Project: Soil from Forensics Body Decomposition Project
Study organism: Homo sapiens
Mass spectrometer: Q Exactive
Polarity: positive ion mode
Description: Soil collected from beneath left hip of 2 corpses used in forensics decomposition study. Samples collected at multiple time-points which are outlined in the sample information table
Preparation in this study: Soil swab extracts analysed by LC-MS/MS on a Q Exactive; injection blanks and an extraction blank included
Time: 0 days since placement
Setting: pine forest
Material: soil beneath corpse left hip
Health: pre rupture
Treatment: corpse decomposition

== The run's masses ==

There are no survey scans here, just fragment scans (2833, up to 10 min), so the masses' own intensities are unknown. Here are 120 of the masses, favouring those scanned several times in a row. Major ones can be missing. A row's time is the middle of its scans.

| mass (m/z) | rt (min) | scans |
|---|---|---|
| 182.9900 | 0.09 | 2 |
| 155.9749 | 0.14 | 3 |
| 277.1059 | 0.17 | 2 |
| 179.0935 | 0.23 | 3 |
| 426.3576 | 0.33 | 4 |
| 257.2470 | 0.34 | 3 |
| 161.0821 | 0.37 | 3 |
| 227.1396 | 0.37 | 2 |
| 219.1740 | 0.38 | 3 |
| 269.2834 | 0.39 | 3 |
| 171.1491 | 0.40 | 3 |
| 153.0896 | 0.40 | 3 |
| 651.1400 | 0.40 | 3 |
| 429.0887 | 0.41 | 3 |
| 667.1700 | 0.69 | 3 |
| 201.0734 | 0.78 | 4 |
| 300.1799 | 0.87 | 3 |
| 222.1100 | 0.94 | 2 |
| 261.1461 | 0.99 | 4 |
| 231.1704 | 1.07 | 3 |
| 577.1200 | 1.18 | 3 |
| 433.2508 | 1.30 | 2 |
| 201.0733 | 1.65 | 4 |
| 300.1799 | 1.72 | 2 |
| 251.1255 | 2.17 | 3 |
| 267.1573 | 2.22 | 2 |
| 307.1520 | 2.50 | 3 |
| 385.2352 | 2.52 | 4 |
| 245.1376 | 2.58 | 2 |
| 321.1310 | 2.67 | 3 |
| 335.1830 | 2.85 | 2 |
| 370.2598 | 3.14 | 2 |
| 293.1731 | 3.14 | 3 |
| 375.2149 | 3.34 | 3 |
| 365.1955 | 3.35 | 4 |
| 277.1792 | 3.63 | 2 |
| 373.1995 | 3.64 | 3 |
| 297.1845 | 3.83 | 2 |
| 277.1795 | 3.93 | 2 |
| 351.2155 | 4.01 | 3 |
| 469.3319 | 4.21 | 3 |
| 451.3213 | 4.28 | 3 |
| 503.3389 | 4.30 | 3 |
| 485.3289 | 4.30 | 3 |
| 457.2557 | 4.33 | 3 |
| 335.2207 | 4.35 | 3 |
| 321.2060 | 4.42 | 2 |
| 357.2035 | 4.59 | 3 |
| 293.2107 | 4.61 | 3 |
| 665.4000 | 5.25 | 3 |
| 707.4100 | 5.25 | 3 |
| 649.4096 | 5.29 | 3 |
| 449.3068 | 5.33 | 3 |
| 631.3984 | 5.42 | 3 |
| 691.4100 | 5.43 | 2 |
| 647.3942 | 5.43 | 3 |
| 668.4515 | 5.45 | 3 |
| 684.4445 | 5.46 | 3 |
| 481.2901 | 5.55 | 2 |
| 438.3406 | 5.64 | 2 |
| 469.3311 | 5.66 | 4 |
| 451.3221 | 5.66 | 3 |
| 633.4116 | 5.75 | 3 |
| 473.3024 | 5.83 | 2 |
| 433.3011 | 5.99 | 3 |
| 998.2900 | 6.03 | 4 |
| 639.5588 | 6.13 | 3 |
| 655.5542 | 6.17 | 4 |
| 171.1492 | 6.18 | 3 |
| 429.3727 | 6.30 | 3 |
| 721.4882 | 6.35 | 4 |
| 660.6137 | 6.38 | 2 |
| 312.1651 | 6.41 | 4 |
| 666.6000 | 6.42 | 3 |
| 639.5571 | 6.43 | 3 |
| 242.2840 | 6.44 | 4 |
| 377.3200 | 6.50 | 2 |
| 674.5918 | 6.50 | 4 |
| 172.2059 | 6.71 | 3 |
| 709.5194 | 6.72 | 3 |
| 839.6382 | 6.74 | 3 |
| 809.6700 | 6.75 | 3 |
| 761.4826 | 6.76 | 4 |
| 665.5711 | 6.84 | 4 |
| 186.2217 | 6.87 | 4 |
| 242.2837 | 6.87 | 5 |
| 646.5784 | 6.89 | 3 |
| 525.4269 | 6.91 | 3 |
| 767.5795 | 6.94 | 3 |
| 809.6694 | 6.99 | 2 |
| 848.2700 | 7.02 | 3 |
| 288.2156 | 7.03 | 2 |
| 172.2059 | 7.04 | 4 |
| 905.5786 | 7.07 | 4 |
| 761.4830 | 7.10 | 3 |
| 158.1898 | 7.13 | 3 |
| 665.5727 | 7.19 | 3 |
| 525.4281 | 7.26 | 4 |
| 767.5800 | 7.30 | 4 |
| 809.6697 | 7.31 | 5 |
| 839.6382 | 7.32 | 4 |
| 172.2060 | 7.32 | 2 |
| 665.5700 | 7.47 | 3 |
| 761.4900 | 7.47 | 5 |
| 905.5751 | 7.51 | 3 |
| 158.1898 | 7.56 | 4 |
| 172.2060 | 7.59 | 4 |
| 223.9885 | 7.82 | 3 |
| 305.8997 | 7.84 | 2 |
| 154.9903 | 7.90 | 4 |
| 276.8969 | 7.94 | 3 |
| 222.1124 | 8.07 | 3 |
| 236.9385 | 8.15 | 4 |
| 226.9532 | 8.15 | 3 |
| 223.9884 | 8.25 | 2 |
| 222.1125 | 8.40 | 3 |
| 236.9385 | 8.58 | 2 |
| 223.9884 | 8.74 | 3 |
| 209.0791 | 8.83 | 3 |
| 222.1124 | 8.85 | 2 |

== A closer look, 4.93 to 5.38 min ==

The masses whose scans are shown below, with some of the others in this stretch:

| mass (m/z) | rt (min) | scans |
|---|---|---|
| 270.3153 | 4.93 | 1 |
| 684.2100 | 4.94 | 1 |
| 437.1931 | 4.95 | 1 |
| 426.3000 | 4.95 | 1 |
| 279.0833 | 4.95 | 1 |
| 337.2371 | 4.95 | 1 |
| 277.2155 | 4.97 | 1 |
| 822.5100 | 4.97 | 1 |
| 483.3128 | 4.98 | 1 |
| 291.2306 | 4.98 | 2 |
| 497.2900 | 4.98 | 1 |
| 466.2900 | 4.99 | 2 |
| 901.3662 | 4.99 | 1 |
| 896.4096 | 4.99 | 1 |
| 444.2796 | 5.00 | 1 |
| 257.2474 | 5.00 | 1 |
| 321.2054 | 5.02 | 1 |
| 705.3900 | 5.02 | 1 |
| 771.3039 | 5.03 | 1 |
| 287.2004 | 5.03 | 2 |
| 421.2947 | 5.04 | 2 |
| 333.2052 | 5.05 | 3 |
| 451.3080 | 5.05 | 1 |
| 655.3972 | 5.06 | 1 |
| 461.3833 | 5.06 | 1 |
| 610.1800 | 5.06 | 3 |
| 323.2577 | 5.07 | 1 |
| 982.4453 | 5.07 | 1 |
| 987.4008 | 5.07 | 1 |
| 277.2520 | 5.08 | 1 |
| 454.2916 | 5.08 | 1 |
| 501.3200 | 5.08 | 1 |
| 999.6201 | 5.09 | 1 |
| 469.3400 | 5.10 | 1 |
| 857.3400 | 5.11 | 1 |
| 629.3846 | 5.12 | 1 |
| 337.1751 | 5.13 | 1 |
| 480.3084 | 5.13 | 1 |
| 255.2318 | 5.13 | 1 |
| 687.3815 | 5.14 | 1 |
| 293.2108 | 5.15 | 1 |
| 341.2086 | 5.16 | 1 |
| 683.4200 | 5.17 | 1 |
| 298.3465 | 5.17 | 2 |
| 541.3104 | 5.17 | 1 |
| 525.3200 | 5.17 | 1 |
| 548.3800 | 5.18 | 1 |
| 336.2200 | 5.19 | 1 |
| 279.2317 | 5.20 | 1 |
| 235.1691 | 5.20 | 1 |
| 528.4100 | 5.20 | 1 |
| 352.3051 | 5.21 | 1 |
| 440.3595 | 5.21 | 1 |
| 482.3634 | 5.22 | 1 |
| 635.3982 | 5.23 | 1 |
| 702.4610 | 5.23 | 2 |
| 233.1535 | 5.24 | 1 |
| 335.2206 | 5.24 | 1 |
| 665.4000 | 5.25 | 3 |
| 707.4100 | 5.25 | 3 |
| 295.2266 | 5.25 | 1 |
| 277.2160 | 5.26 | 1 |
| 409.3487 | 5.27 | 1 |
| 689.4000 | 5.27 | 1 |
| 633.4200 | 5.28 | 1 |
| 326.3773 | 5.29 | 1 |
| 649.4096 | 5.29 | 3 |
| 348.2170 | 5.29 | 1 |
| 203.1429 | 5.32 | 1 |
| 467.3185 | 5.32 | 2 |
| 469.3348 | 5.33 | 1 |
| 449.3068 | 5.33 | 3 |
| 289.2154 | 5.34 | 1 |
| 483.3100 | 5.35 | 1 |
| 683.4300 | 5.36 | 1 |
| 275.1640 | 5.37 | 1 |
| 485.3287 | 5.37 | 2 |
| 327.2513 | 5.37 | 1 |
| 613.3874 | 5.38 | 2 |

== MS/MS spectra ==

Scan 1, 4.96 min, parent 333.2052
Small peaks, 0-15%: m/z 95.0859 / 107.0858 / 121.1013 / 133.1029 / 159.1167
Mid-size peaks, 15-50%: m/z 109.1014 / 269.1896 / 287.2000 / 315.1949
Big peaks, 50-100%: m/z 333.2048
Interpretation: Ion formula C20H29O4+; adduct and structure open. (p = 1.00).
Peaks: m/z 333.2048 C20H29O4+ (precursor); m/z 315.1949 C20H27O3+ (loss of H2O); m/z 287.2000 C19H27O2+ (loss of CH2O2); m/z 269.1896 C19H25O+ (loss of CH2O2 + H2O); m/z 159.1167 C12H15+; m/z 109.1014 C8H13+; m/z 107.0858 C8H11+; m/z 95.0859 C7H11+

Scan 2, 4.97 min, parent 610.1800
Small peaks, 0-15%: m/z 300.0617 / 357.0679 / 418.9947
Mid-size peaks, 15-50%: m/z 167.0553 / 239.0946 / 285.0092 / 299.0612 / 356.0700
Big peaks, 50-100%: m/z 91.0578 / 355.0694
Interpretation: Reads as siloxane background ion. (p = 0.95)

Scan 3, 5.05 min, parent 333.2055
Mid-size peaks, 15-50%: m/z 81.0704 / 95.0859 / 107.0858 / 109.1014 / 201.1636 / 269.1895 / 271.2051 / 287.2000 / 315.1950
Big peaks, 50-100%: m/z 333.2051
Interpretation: Ion formula C20H29O4+; adduct and structure open. (p = 1.00).
Peaks: m/z 333.2051 C20H29O4+ (precursor); m/z 315.1950 C20H27O3+ (loss of H2O); m/z 287.2000 C19H27O2+ (loss of CH2O2); m/z 271.2051 C19H27O+ (loss of CH2O3); m/z 269.1895 C19H25O+ (loss of CH2O2 + H2O); m/z 201.1636 C15H21+; m/z 109.1014 C8H13+; m/z 107.0858 C8H11+; m/z 95.0859 C7H11+; m/z 81.0704 C6H9+

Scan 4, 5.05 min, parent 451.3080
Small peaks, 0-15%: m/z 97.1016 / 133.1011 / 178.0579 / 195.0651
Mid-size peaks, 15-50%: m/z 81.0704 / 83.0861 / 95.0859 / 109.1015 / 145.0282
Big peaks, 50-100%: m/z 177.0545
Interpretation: Likely formula C26H42O6 ([M+H]+, ion C26H43O6+). (p = 0.93).
Peaks: m/z 195.0651 C10H11O4+; m/z 177.0545 C10H9O3+; m/z 145.0282 C9H5O2+; m/z 109.1015 C8H13+; m/z 97.1016 C7H13+; m/z 95.0859 C7H11+; m/z 83.0861 C6H11+; m/z 81.0704 C6H9+

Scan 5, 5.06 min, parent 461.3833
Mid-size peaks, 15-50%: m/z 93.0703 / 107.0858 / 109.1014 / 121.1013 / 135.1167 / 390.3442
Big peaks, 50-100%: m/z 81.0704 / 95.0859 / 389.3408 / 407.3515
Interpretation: Likely formula C26H52O6 ([M+H]+, ion C26H53O6+). (p = 0.90).
Candidates for C26H52O6 [M+H]+, with the chance of each: 2,16,17,21-tetrahydroxyhexacosanoic acid, CCCCCC(O)CCCC(O)C(O)CCCCCCCCCCCCCC(O)C(=O)O, p=11%; [1,2,2,3,3-pentakis(hydroxymethyl)cycloicosyl]methanol, OCC1(CO)CCCCCCCCCCCCCCCCCC(CO)(CO)C1(CO)CO, p=3%; none of these, p=86%
Peaks: m/z 407.3515 C26H47O3+ (loss of 3 H2O); m/z 389.3408 C26H45O2+; m/z 135.1167 C10H15+; m/z 109.1014 C8H13+; m/z 107.0858 C8H11+; m/z 95.0859 C7H11+; m/z 93.0703 C7H9+; m/z 81.0704 C6H9+

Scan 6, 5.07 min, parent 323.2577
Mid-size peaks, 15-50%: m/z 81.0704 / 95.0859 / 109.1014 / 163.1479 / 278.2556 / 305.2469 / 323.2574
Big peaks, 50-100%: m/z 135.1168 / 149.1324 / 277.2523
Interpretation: Likely formula C20H34O3 ([M+H]+, ion C20H35O3+). (p = 0.86).
Candidates for C20H34O3 [M+H]+, with the chance of each: Imbricatolic Acid, C=C1CCC2C(C)(C(=O)O)CCCC2(C)C1CCC(C)CCO, p=13%; none of these, p=87%
Peaks: m/z 323.2574 C20H35O3+ (precursor); m/z 305.2469 C20H33O2+ (loss of H2O); m/z 277.2523 C19H33O+ (loss of CH2O2); m/z 163.1479 C12H19+; m/z 149.1324 C11H17+; m/z 135.1168 C10H15+; m/z 109.1014 C8H13+; m/z 95.0859 C7H11+; m/z 81.0704 C6H9+

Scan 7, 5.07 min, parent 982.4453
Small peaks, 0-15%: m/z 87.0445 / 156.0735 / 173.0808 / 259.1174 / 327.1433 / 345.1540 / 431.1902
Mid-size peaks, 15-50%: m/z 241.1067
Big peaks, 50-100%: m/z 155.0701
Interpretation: Likely formula C44H68O23 ([M+NH4]+, ion C44H72NO23+). (p = 0.85).
Candidates for C44H68O23 [M+NH4]+, with the chance of each: CC(O)CC(=O)OC(C)CC(=O)OC(C)CC(=O)OC(C)CC(=O)OC(C)CC(=O)OC(C)CC(=O)OC(C)CC(=O)OC(C)CC(=O)OC(C)CC(=O)OC(C)CC(=O)OC(C)CC(=O)O (in silico), p=20%; none of these, p=80%
Peaks: m/z 431.1902 C20H31O10+; m/z 345.1540 C16H25O8+; m/z 327.1433 C16H23O7+; m/z 259.1174 C12H19O6+; m/z 241.1067 C12H17O5+; m/z 173.0808 C8H13O4+; m/z 155.0701 C8H11O3+; m/z 87.0445 C4H7O2+

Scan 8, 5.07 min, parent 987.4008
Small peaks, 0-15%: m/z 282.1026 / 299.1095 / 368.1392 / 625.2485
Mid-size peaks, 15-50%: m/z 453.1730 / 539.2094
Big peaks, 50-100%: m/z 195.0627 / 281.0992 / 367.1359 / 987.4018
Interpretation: Elutes with scan 7, and the two masses fit one molecule, C44H68O23, as [M+NH4]+ there and [M+Na]+ here. So this ion is probably C44H68NaO23+.
Candidates for C44H68O23 [M+Na]+, with the chance of each: CC(O)CC(=O)OC(C)CC(=O)OC(C)CC(=O)OC(C)CC(=O)OC(C)CC(=O)OC(C)CC(=O)OC(C)CC(=O)OC(C)CC(=O)OC(C)CC(=O)OC(C)CC(=O)OC(C)CC(=O)O (in silico), p=22%; none of these, p=78%
Peaks: m/z 987.4018 C44H68NaO23+ (precursor); m/z 453.1730 C20H30NaO10+; m/z 367.1359 C16H24NaO8+; m/z 299.1095 C12H20NaO7+; m/z 281.0992 C12H18NaO6+; m/z 195.0627 C8H12NaO4+

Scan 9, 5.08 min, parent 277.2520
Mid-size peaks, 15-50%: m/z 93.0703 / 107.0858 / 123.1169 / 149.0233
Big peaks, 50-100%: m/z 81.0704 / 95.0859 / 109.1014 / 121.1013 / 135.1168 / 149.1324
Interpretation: Ion formula C19H33O+; adduct and structure open. (p = 1.00).
Candidates, with the chance of each: CCCCCC(O)C=CC=CCCCCCCCC(C)=O as [M+H-H2O]+ (in silico), p=12%; 5alpha-Androstan-3beta-ol, CC12CCCC1C1CCC3CC(O)CCC3(C)C1CC2 as [M+H]+, p=3%; none of these, p=85%
Peaks: m/z 149.1324 C11H17+; m/z 135.1168 C10H15+; m/z 123.1169 C9H15+; m/z 109.1014 C8H13+; m/z 107.0858 C8H11+; m/z 95.0859 C7H11+; m/z 93.0703 C7H9+; m/z 81.0704 C6H9+

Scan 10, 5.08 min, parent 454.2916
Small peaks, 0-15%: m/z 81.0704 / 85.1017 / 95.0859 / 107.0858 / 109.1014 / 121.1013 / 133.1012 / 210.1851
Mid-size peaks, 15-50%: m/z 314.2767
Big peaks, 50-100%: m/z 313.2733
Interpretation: Lipid: LPE 16:0 (C21H44NO7P, [M+H]+). Branching and the place of the chain on the backbone are not determined.
Peaks: m/z 313.2733 C19H37O3+; m/z 210.1851 C13H24NO+; m/z 109.1014 C8H13+; m/z 107.0858 C8H11+; m/z 95.0859 C7H11+; m/z 85.1017 C6H13+; m/z 81.0704 C6H9+

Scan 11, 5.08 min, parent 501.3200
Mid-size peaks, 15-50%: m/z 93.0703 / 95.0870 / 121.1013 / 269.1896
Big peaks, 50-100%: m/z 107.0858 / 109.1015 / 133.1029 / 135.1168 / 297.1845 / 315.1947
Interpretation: Ion formula C30H45O6+; adduct and structure open. (p = 0.92). Class: Prenol lipids.
Peaks: m/z 315.1947 C20H27O3+; m/z 297.1845 C20H25O2+; m/z 269.1896 C19H25O+; m/z 135.1168 C10H15+; m/z 109.1015 C8H13+; m/z 107.0858 C8H11+; m/z 93.0703 C7H9+

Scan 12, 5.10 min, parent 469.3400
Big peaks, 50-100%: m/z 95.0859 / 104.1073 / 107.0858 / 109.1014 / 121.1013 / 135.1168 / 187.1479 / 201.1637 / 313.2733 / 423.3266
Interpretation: Small ions: 135.1168 C10H15+, 109.1014 C8H13+, 107.0858 C8H11+, 104.1073 C5H14NO+, 95.0859 C7H11+. Formula candidates: C29H45N2O3+ 0.42. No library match.

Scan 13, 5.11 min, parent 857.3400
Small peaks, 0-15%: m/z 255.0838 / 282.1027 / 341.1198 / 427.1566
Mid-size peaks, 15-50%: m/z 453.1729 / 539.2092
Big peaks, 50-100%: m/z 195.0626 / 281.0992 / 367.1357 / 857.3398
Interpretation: Likely formula C38H58O20 ([M+Na]+, ion C38H58NaO20+). (p = 0.78).
Candidates for C38H58O20 [M+Na]+, with the chance of each: CC(=O)OC(C)CC(=O)OC(C)CC(=O)OC(C)CC(=O)OC(C)CC(=O)OC(C)CC(=O)OC(C)CC(=O)OC(C)CC(=O)OC(C)CC(=O)OC(C)CC(=O)O (in silico), p=22%; none of these, p=78%
Peaks: m/z 857.3398 C38H58NaO20+ (precursor); m/z 539.2092 C24H36NaO12+; m/z 453.1729 C20H30NaO10+; m/z 427.1566 C18H28NaO10+; m/z 367.1357 C16H24NaO8+; m/z 341.1198 C14H22NaO8+; m/z 281.0992 C12H18NaO6+; m/z 255.0838 C10H16NaO6+; m/z 195.0626 C8H12NaO4+

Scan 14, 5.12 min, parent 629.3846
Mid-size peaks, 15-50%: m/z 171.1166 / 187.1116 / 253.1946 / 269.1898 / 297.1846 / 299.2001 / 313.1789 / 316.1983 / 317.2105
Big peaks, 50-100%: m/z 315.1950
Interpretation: Ion formula probably C40H53O6+. (p = 0.81).
Peaks: m/z 317.2105 C20H29O3+; m/z 315.1950 C20H27O3+; m/z 313.1789 C20H25O3+; m/z 299.2001 C20H27O2+; m/z 297.1846 C20H25O2+; m/z 269.1898 C19H25O+; m/z 253.1946 C19H25+; m/z 187.1116 C13H15O+; m/z 171.1166 C13H15+

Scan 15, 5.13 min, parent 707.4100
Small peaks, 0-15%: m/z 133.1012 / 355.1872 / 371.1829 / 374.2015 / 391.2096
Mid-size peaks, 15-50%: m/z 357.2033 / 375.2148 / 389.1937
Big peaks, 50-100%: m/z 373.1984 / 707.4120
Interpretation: Likely formula C40H60O9 ([M+Na]+, ion C40H60NaO9+). (p = 0.75).
Peaks: m/z 707.4120 C40H60NaO9+ (precursor); m/z 391.2096 C20H32NaO6+; m/z 389.1937 C20H30NaO6+; m/z 375.2148 C20H32NaO5+; m/z 373.1984 C20H30NaO5+; m/z 371.1829 C20H28NaO5+; m/z 357.2033 C20H30NaO4+; m/z 355.1872 C20H28NaO4+

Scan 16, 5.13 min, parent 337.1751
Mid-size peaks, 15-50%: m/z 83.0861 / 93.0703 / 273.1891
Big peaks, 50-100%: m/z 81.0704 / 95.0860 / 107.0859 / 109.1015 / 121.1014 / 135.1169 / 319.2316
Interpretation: Small ions: 135.1169 C10H15+, 109.1015 C8H13+, 107.0859 C8H11+, 95.0860 C7H11+, 93.0703 C7H9+, 83.0861 C6H11+, 81.0704 C6H9+. Formula candidates: C17H25N2O5+ 0.19. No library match.

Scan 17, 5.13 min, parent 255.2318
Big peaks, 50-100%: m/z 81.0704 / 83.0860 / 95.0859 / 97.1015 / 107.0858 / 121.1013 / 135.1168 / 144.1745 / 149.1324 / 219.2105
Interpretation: Ion formula C16H31O2+; adduct and structure open. (p = 1.00). Class: Fatty Acyls.
Peaks: m/z 219.2105 C16H27+ (loss of 2 H2O); m/z 135.1168 C10H15+; m/z 107.0858 C8H11+; m/z 97.1015 C7H13+; m/z 95.0859 C7H11+; m/z 83.0860 C6H11+; m/z 81.0704 C6H9+

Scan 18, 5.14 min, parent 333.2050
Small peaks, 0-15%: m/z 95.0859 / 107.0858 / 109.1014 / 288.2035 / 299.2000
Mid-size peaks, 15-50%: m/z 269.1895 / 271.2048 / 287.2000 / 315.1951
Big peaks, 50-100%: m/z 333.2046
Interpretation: Ion formula C20H29O4+; adduct and structure open. (p = 1.00).
Peaks: m/z 333.2046 C20H29O4+ (precursor); m/z 315.1951 C20H27O3+ (loss of H2O); m/z 287.2000 C19H27O2+ (loss of CH2O2); m/z 271.2048 C19H27O+ (loss of CH2O3); m/z 269.1895 C19H25O+ (loss of CH2O2 + H2O); m/z 109.1014 C8H13+; m/z 107.0858 C8H11+; m/z 95.0859 C7H11+

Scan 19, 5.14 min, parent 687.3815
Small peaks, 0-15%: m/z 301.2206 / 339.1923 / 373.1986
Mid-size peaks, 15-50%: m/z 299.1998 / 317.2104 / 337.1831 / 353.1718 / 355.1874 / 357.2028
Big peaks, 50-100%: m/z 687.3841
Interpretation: No formula scored well. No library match.

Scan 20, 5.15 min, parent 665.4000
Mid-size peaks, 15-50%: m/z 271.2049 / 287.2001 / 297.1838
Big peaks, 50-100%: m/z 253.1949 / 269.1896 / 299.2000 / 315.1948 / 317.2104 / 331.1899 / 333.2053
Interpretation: Possibly a dimer of the ion at 333.2053. Formula candidates: C35H57N2O10+ 0.13; C33H62O11P+ 0.11. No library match.

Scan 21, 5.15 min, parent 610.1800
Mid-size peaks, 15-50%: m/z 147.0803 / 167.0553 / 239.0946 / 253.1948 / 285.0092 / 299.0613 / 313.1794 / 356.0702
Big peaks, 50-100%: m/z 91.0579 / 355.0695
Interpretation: Reads as siloxane background ion. A better scan would help confirm this. (p = 0.88)

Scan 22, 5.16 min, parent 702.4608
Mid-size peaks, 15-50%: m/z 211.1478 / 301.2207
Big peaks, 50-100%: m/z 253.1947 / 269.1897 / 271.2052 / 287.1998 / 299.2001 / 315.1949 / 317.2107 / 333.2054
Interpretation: Ion formula probably C40H64NO9+. (p = 0.56).
Peaks: m/z 333.2054 C20H29O4+; m/z 317.2107 C20H29O3+; m/z 315.1949 C20H27O3+; m/z 299.2001 C20H27O2+; m/z 287.1998 C19H27O2+; m/z 271.2052 C19H27O+; m/z 269.1897 C19H25O+; m/z 253.1947 C19H25+; m/z 211.1478 C16H19+

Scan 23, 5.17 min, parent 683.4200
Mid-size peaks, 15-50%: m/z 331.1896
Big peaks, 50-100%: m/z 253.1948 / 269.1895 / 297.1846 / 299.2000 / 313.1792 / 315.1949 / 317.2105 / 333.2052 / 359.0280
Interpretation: No formula scored well. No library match.

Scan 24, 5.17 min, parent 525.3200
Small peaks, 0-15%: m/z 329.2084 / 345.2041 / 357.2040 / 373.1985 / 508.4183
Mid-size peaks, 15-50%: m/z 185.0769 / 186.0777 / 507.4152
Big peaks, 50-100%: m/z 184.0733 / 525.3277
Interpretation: No formula scored well. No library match.

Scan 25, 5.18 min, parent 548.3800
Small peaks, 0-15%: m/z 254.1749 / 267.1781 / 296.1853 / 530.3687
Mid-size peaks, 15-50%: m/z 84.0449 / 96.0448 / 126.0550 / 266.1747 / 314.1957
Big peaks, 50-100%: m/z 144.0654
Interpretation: Likely formula C28H53NO9 ([M+H]+, ion C28H54NO9+). (p = 0.96).
Peaks: m/z 530.3687 C28H52NO8+ (loss of H2O); m/z 314.1957 C16H28NO5+; m/z 296.1853 C16H26NO4+; m/z 266.1747 C15H24NO3+; m/z 254.1749 C14H24NO3+; m/z 144.0654 C6H10NO3+; m/z 126.0550 C6H8NO2+; m/z 96.0448 C5H6NO+; m/z 84.0449 C4H6NO+

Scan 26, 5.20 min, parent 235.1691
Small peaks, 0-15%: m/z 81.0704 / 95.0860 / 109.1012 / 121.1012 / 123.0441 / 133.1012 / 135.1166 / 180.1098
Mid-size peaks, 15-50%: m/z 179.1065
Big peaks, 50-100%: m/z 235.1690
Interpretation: Ion formula C15H23O2+; adduct and structure open. (p = 1.00).
Peaks: m/z 235.1690 C15H23O2+ (precursor); m/z 179.1065 C11H15O2+ (loss of C4H8); m/z 135.1166 C10H15+; m/z 123.0441 C7H7O2+; m/z 109.1012 C8H13+; m/z 95.0860 C7H11+; m/z 81.0704 C6H9+

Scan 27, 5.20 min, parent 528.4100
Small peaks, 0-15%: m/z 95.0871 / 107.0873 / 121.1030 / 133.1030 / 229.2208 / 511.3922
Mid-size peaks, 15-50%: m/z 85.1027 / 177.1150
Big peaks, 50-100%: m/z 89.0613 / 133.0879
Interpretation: Ion formula probably C26H58NO9+. The call may need more than this one scan. Some main peaks are unassigned, so the spectrum may be mixed.

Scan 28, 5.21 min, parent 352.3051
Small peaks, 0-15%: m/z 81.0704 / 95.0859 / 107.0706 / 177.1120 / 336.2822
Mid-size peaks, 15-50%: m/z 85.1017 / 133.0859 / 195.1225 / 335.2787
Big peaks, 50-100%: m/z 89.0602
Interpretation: Likely formula C18H38O5 ([M+NH4]+, ion C18H42NO5+). (p = 0.95).
Candidates for C18H38O5 [M+NH4]+, with the chance of each: 2-[2-[2-(2-decoxyethoxy)ethoxy]ethoxy]ethanol, CCCCCCCCCCOCCOCCOCCOCCO, p=37%; 2-[2-[2-[2-(8-methylnonoxy)ethoxy]ethoxy]ethoxy]ethanol, CC(C)CCCCCCCOCCOCCOCCOCCO, p=5%; none of these, p=58%
Peaks: m/z 335.2787 C18H39O5+ (loss of NH3); m/z 195.1225 C8H19O5+; m/z 107.0706 C4H11O3+; m/z 95.0859 C7H11+; m/z 85.1017 C6H13+; m/z 81.0704 C6H9+

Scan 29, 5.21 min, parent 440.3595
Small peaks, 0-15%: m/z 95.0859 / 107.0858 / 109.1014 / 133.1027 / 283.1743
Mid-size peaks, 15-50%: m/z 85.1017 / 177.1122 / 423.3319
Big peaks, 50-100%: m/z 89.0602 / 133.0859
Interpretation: Likely formula C22H46O7 ([M+NH4]+, ion C22H50NO7+). (p = 0.95). Class: Organooxygen compounds.
Candidates for C22H46O7 [M+NH4]+, with the chance of each: CCCCCCCCCCOCCOCCOCCOCCOCCOCCO, p=44%; CC(C)CCCCCCCOCCOCCOCCOCCOCCOCCO, p=5%; none of these, p=51%
Peaks: m/z 423.3319 C22H47O7+ (loss of NH3); m/z 283.1743 C12H27O7+; m/z 177.1122 C8H17O4+; m/z 109.1014 C8H13+; m/z 107.0858 C8H11+; m/z 95.0859 C7H11+; m/z 89.0602 C4H9O2+; m/z 85.1017 C6H13+

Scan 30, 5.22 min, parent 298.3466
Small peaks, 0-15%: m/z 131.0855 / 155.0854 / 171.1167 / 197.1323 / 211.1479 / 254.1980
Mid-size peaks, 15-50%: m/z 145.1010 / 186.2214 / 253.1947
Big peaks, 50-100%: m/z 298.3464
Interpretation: Ion formula C20H44N+; adduct and structure open.

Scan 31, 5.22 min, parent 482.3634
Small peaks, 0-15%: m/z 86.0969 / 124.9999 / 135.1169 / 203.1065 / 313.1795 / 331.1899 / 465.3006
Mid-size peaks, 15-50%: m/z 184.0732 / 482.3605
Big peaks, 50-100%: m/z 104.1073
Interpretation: Small ions: 135.1169 C10H15+, 104.1073 C5H14NO+, 86.0969 C5H12N+. Formula candidates: C31H48NO3+ 0.44. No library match.

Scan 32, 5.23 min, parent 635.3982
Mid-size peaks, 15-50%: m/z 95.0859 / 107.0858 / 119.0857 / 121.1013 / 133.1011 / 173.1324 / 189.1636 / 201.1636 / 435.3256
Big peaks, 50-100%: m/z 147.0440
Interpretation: Likely formula C39H54O7 ([M+H]+, ion C39H55O7+). (p = 0.96).
Peaks: m/z 435.3256 C30H43O2+; m/z 201.1636 C15H21+; m/z 189.1636 C14H21+; m/z 173.1324 C13H17+; m/z 147.0440 C9H7O2+; m/z 119.0857 C9H11+; m/z 107.0858 C8H11+; m/z 95.0859 C7H11+

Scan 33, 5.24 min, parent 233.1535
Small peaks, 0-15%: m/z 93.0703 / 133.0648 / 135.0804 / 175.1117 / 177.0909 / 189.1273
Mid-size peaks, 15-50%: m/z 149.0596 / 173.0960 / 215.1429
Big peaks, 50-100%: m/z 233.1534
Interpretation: Likely formula C15H20O2 ([M+H]+, ion C15H21O2+). (p = 0.85).
Candidates for C15H20O2 [M+H]+, with the chance of each: C=C1C(=O)OC2CC3(C)CCCC(=C)C3CC12, p=15%; 3-Hydroxy-1,3,5-cadinatrien-9-one, Cc1cc2c(cc1O)C(C)C(=O)CC2C(C)C, p=3%; none of these, p=82%
Peaks: m/z 233.1534 C15H21O2+ (precursor); m/z 215.1429 C15H19O+ (loss of H2O); m/z 189.1273 C13H17O+ (loss of C2H4O); m/z 177.0909 C11H13O2+ (loss of C4H8); m/z 175.1117 C12H15O+ (loss of C3H6O); m/z 173.0960 C12H13O+ (loss of C3H8O); m/z 149.0596 C9H9O2+ (loss of C6H12); m/z 135.0804 C9H11O+ (loss of C6H10O); m/z 133.0648 C9H9O+; m/z 93.0703 C7H9+

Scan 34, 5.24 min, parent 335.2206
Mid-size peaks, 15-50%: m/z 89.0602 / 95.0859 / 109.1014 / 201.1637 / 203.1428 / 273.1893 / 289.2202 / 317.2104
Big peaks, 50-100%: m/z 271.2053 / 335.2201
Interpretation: Ion formula C20H31O4+; adduct and structure open. (p = 1.00).
Peaks: m/z 335.2201 C20H31O4+ (precursor); m/z 317.2104 C20H29O3+ (loss of H2O); m/z 271.2053 C19H27O+ (loss of CH2O2 + H2O); m/z 203.1428 C14H19O+; m/z 201.1637 C15H21+; m/z 109.1014 C8H13+; m/z 95.0859 C7H11+

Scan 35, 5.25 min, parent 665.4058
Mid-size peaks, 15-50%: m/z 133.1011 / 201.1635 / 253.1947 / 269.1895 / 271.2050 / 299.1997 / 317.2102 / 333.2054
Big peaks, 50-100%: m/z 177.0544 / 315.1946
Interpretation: Ion formula probably C40H57O8+. A better scan would help confirm this. (p = 0.77).
Peaks: m/z 333.2054 C20H29O4+; m/z 317.2102 C20H29O3+; m/z 315.1946 C20H27O3+; m/z 299.1997 C20H27O2+; m/z 271.2050 C19H27O+; m/z 269.1895 C19H25O+; m/z 253.1947 C19H25+; m/z 201.1635 C15H21+; m/z 177.0544 C10H9O3+

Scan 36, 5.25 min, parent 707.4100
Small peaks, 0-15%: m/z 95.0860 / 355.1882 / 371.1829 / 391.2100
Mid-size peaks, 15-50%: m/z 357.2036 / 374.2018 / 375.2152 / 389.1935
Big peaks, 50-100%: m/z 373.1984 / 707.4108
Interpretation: Likely formula C40H60O9 ([M+Na]+, ion C40H60NaO9+). (p = 0.75).
Peaks: m/z 707.4108 C40H60NaO9+ (precursor); m/z 389.1935 C20H30NaO6+; m/z 373.1984 C20H30NaO5+; m/z 371.1829 C20H28NaO5+; m/z 357.2036 C20H30NaO4+; m/z 355.1882 C20H28NaO4+; m/z 95.0860 C7H11+

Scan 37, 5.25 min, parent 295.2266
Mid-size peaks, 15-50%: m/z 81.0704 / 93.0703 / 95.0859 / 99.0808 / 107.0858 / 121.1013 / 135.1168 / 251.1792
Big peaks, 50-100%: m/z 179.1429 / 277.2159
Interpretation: Level 3: C18H30O3 | [M+H]+ | FA 18:3;O or isomer. Only the carbons, unsaturation and extra oxygens of the chain are known.
Peaks: m/z 277.2159 C18H29O2+ (loss of H2O); m/z 179.1429 C12H19O+; m/z 135.1168 C10H15+; m/z 107.0858 C8H11+; m/z 99.0808 C6H11O+; m/z 95.0859 C7H11+; m/z 93.0703 C7H9+; m/z 81.0704 C6H9+

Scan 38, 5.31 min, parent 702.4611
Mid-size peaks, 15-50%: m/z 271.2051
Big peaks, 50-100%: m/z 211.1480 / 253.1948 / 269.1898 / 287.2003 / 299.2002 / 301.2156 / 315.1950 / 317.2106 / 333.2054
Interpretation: Ion formula probably C40H64NO9+. (p = 0.56).
Peaks: m/z 333.2054 C20H29O4+; m/z 317.2106 C20H29O3+; m/z 315.1950 C20H27O3+; m/z 301.2156 C20H29O2+; m/z 299.2002 C20H27O2+; m/z 287.2003 C19H27O2+; m/z 271.2051 C19H27O+; m/z 269.1898 C19H25O+; m/z 253.1948 C19H25+; m/z 211.1480 C16H19+

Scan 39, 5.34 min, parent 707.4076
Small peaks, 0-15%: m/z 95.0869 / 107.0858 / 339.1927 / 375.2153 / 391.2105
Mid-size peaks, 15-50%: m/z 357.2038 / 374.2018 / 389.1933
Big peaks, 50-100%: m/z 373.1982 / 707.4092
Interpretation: Likely formula C40H60O9 ([M+Na]+, ion C40H60NaO9+). (p = 0.75).
Peaks: m/z 707.4092 C40H60NaO9+ (precursor); m/z 389.1933 C20H30NaO6+; m/z 373.1982 C20H30NaO5+; m/z 357.2038 C20H30NaO4+; m/z 339.1927 C20H28NaO3+; m/z 107.0858 C8H11+

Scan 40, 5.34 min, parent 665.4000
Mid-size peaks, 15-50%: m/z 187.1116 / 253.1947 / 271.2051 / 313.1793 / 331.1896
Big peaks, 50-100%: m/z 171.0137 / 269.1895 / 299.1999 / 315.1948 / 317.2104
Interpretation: Formula candidates: C35H57N2O10+ 0.18. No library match.

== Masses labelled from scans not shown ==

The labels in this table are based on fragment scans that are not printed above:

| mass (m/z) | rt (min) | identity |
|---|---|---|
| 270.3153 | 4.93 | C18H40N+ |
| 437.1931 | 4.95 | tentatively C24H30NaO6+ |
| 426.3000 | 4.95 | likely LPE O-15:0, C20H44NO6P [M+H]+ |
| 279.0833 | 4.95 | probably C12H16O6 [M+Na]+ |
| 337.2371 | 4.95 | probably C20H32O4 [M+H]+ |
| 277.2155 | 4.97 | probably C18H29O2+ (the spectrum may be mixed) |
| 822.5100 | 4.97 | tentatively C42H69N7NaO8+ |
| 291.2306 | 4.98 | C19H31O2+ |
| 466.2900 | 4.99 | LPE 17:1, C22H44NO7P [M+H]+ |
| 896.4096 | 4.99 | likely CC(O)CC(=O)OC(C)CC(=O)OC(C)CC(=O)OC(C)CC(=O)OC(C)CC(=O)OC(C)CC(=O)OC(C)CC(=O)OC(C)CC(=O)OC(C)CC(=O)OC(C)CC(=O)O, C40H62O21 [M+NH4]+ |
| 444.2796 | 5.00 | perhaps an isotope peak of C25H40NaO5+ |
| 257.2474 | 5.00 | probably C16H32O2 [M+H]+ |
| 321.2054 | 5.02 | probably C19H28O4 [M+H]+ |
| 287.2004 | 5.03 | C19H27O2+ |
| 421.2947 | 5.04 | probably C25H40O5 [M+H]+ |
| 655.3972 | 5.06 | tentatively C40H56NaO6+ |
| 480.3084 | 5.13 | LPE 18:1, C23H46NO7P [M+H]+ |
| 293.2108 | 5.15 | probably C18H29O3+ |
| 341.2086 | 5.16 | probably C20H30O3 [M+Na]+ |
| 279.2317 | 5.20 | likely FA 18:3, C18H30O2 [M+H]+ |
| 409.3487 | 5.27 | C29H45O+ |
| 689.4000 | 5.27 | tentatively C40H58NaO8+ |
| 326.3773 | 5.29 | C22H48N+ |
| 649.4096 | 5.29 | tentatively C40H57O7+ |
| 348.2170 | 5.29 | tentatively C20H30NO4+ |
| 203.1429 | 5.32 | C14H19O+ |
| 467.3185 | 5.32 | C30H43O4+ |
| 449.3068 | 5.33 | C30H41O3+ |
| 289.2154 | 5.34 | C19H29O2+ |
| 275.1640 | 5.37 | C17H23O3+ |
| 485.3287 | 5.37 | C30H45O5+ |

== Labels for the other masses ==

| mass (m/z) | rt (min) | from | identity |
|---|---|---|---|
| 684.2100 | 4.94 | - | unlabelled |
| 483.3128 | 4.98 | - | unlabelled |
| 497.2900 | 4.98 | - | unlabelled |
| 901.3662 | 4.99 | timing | probably [M+Na]+ of the molecule that gives 896.4096 (C40H62O21) |
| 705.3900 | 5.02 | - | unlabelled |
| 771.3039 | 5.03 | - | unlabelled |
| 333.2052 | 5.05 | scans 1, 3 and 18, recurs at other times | C20H29O4+ (perhaps background, or a peak's tail) |
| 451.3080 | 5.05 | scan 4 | probably C26H42O6 [M+H]+ |
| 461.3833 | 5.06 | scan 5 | probably C26H52O6 [M+H]+ |
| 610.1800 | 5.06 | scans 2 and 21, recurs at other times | probably a siloxane background ion (perhaps background, or a peak's tail) |
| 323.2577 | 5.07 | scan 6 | probably C20H34O3 [M+H]+ |
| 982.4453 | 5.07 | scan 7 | probably C44H68O23 [M+NH4]+ |
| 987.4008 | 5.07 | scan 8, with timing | probably [M+Na]+ of the molecule that gives 982.4453 (C44H68O23) |
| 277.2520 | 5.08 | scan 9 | C19H33O+ |
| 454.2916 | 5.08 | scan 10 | LPE 16:0, C21H44NO7P [M+H]+ |
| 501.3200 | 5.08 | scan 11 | C30H45O6+ |
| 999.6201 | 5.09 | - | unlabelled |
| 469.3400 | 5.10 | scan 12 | unlabelled |
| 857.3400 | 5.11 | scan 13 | probably C38H58O20 [M+Na]+ |
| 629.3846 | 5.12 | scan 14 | tentatively C40H53O6+ |
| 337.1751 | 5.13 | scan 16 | unlabelled |
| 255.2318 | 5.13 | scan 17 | C16H31O2+ |
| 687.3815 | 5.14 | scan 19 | unlabelled |
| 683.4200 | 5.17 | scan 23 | unlabelled |
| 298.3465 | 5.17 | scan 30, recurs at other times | probably C20H44N+ (perhaps background, or a peak's tail) |
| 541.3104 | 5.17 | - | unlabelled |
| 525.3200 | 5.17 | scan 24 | unlabelled |
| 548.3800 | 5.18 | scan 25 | probably C28H53NO9 [M+H]+ |
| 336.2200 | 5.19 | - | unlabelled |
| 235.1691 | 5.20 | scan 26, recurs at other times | C15H23O2+ (perhaps background, or a peak's tail) |
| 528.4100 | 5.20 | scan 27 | tentatively C26H58NO9+ (the spectrum may be mixed) |
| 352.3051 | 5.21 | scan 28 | probably C18H38O5 [M+NH4]+ |
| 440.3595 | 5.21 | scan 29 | probably C22H46O7 [M+NH4]+ |
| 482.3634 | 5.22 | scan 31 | unlabelled |
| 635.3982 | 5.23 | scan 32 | probably C39H54O7 [M+H]+ |
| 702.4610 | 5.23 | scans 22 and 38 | tentatively C40H64NO9+ |
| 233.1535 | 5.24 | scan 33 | probably C15H20O2 [M+H]+ |
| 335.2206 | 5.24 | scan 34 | C20H31O4+ |
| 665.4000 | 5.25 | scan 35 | tentatively C40H57O8+ |
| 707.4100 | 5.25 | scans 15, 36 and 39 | probably C40H60O9 [M+Na]+ |
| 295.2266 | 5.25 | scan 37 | tentatively FA 18:3;O or an isomer, C18H30O3 [M+H]+ |
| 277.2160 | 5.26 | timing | probably [M+H-H2O]+ of the molecule that gives 295.2266 (tentatively FA 18:3;O or an isomer) |
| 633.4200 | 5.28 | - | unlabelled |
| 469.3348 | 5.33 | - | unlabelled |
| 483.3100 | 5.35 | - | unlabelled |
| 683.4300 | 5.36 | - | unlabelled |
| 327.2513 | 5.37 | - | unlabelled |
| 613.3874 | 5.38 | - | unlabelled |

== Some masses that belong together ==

- At 4.99 min, 2 masses probably come from one molecule, likely CC(O)CC(=O)OC(C)CC(=O)OC(C)CC(=O)OC(C)CC(=O)OC(C)CC(=O)OC(C)CC(=O)OC(C)CC(=O)OC(C)CC(=O)OC(C)CC(=O)OC(C)CC(=O)O (C40H62O21): 896.4096 [M+NH4]+ and 901.3662 [M+Na]+.
- At 5.07 min, 2 masses probably come from one molecule, C44H68O23: 982.4453 [M+NH4]+ and 987.4008 [M+Na]+.
- At 5.25 min, 2 masses probably come from one molecule, tentatively FA 18:3;O or an isomer (C18H30O3): 295.2266 [M+H]+ and 277.2160 [M+H-H2O]+.